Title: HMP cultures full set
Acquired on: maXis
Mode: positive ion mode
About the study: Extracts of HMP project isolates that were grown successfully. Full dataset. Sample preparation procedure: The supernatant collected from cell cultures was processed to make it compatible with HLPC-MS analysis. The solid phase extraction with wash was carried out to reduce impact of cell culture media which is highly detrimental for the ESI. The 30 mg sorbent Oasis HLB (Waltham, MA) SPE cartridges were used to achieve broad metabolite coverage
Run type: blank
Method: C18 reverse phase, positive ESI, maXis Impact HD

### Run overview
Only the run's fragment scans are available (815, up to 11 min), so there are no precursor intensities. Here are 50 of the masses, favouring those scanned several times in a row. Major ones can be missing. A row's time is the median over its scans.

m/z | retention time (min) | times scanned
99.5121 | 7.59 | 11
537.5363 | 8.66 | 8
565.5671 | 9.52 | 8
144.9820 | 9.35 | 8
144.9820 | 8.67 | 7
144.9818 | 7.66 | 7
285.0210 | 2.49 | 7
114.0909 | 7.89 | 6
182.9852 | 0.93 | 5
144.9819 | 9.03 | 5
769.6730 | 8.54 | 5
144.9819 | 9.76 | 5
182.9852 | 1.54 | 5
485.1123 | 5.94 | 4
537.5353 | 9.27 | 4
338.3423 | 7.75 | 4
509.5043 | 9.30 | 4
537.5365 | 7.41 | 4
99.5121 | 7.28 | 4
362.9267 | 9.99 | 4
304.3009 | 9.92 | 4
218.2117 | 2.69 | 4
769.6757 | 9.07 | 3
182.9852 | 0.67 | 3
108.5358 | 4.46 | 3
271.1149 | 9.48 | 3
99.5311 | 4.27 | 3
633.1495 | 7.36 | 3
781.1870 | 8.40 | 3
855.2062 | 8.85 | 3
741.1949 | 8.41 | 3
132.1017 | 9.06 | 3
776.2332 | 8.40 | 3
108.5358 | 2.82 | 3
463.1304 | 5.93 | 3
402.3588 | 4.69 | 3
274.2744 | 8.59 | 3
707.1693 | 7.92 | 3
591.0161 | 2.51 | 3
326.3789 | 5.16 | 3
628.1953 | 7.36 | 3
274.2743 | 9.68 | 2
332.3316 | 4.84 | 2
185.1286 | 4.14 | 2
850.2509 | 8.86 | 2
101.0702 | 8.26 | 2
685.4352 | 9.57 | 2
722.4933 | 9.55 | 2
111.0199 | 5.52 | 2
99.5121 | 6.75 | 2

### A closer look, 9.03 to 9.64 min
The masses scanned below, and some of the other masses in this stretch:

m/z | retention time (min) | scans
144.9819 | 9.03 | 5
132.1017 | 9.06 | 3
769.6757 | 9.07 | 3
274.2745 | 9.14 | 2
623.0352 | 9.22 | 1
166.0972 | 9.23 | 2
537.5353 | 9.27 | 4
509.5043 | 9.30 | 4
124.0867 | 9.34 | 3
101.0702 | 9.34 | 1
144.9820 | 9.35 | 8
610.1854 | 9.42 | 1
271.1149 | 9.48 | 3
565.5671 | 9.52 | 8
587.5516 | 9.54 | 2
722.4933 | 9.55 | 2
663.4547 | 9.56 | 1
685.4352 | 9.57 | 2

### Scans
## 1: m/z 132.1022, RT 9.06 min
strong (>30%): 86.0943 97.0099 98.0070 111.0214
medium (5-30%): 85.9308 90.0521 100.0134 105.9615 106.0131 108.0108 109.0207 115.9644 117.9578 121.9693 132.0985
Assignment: Ion formula C6H14NO2+; adduct and structure open. This scan alone may not settle the call. Much of the strong signal is not assigned to this ion.

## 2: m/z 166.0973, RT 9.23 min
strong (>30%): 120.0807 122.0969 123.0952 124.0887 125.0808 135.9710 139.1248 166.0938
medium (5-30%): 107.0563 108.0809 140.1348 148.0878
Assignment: Ion formula C8H12N3O+; adduct and structure open. This scan alone may not settle the call.

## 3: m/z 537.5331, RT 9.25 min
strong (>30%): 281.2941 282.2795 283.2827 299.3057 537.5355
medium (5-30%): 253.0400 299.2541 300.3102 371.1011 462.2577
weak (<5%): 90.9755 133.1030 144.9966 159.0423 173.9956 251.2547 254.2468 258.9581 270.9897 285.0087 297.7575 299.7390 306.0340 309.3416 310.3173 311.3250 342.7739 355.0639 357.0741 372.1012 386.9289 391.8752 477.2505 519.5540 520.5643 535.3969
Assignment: Likely formula C34H68N2O2 ([M+H]+, ion C34H69N2O2+). This scan alone may not settle the call. (p = 0.75).
Peak assignments: 537.5355 precursor; 299.3057 C18H39N2O+; 282.2795 C18H36NO+; 281.2941 C18H37N2+
Candidates for C34H68N2O2 [M+H]+, with the chance of each: N-[2-(hexadecanoylamino)ethyl]hexadecanamide, CCCCCCCCCCCCCCCC(=O)NCCNC(=O)CCCCCCCCCCCCCCC (15%); 2-hexyl-N-[2-(2-hexyldecanoylamino)ethyl]decanamide, CCCCCCCCC(CCCCCC)C(=O)NCCNC(=O)C(CCCCCC)CCCCCCCC (3%); not listed (82%)

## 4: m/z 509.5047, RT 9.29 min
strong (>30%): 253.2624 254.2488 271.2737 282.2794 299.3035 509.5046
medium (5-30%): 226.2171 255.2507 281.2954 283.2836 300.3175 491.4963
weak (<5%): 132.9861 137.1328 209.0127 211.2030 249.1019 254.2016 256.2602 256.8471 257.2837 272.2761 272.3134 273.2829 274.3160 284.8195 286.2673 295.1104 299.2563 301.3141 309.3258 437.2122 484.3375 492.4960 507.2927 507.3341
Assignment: Likely formula C32H64N2O2 ([M+H]+, ion C32H65N2O2+). (p = 0.92). Likely class: Fatty Acyls.
Peak assignments: 509.5046 precursor; 299.3035 C18H39N2O+; 282.2794 C18H36NO+; 281.2954 C18H37N2+; 271.2737 C16H35N2O+; 254.2488 C16H32NO+; 253.2624 C16H33N2+; 226.2171 C14H28NO+
Candidates for C32H64N2O2 [M+H]+, with the chance of each: N-[2-(tetradecanoylamino)ethyl]hexadecanamide, CCCCCCCCCCCCCCCC(=O)NCCNC(=O)CCCCCCCCCCCCC (50%); not listed (50%)

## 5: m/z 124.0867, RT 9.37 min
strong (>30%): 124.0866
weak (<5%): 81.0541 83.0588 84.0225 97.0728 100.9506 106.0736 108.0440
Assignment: Tentative composition C6H10N3+.

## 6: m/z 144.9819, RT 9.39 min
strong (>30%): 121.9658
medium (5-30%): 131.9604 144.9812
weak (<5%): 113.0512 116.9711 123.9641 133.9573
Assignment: Likely inorganic or metal-containing ion. (p = 0.80)

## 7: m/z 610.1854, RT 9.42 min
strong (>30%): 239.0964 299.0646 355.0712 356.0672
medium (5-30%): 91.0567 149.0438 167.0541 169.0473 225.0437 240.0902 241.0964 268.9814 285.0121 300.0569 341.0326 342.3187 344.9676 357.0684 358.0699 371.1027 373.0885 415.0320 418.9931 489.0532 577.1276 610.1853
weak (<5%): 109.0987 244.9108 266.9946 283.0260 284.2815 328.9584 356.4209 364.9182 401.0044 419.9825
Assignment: Likely siloxane background ion. (p = 0.95)

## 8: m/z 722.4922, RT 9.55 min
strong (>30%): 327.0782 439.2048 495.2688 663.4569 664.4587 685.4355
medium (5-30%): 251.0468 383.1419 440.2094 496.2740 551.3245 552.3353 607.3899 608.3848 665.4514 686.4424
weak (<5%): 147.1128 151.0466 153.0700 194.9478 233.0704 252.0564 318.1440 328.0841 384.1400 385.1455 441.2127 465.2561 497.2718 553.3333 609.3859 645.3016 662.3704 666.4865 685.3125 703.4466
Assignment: Tentative composition C44H69NO5P+. (p = 0.58).
Peak assignments: 686.4424 C44H63O4P+•; 663.4569 C42H64O4P+ loss of C2H5NO; 608.3848 C37H55NO4P+; 607.3899 C38H56O4P+; 551.3245 C34H48O4P+; 439.2048 C26H32O4P+

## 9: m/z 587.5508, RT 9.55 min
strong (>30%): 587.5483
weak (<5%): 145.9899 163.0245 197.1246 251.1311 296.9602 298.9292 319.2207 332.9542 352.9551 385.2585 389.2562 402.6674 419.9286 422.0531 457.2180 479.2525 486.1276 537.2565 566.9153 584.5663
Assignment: Ion formula C36H72N2NaO2+; adduct and structure open. Another ion of the same compound would help confirm this.

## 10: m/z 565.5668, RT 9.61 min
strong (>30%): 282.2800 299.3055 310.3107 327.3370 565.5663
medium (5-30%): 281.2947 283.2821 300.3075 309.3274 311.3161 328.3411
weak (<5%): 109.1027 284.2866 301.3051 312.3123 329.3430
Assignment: [M+H]+ of C36H72N2O2; probably N-[2-(hexadecanoylamino)ethyl]octadecanamide, CCCCCCCCCCCCCCCCCC(=O)NCCNC(=O)CCCCCCCCCCCCCCC or a near isomer. (p = 0.73). Likely class: Fatty Acyls.
Peak assignments: 565.5663 precursor; 327.3370 C20H43N2O+; 310.3107 C20H40NO+; 309.3274 C20H41N2+; 299.3055 C18H39N2O+; 282.2800 C18H36NO+; 281.2947 C18H37N2+

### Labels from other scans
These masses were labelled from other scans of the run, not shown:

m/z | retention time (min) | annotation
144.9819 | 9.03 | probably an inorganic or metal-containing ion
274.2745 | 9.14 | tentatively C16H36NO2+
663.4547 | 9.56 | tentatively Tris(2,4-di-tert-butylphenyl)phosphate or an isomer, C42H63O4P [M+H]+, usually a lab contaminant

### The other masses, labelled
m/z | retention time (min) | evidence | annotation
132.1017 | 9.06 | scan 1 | probably C6H14NO2+ (the spectrum may be mixed)
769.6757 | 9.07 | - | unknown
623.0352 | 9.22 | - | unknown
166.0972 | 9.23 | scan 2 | probably C8H12N3O+
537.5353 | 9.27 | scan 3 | probably C34H68N2O2 [M+H]+
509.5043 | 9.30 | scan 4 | probably C32H64N2O2 [M+H]+
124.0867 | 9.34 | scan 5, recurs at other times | tentatively C6H10N3+ (perhaps background, or a peak's tail)
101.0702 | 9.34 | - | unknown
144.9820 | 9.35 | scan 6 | probably an inorganic or metal-containing ion
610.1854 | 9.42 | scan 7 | probably a siloxane background ion
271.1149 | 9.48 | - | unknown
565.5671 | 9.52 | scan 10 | likely N-[2-(hexadecanoylamino)ethyl]octadecanamide or an isomer, C36H72N2O2 [M+H]+, usually a lab contaminant
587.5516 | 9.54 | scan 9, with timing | probably [M+Na]+ of the molecule that gives 565.5671 (likely N-[2-(hexadecanoylamino)ethyl]octadecanamide or an isomer), usually a lab contaminant
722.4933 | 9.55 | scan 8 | tentatively C44H69NO5P+
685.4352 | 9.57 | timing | probably [M+Na]+ of the molecule that gives 663.4547 (tentatively Tris(2,4-di-tert-butylphenyl)phosphate or an isomer), usually a lab contaminant

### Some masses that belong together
- At 9.52 min, 2 masses probably come from one molecule, likely N-[2-(hexadecanoylamino)ethyl]octadecanamide or an isomer (C36H72N2O2), usually a lab contaminant: 565.5671 [M+H]+ and 587.5516 [M+Na]+.
- At 9.56 min, 2 masses probably come from one molecule, tentatively Tris(2,4-di-tert-butylphenyl)phosphate or an isomer (C42H63O4P), usually a lab contaminant: 663.4547 [M+H]+ and 685.4352 [M+Na]+.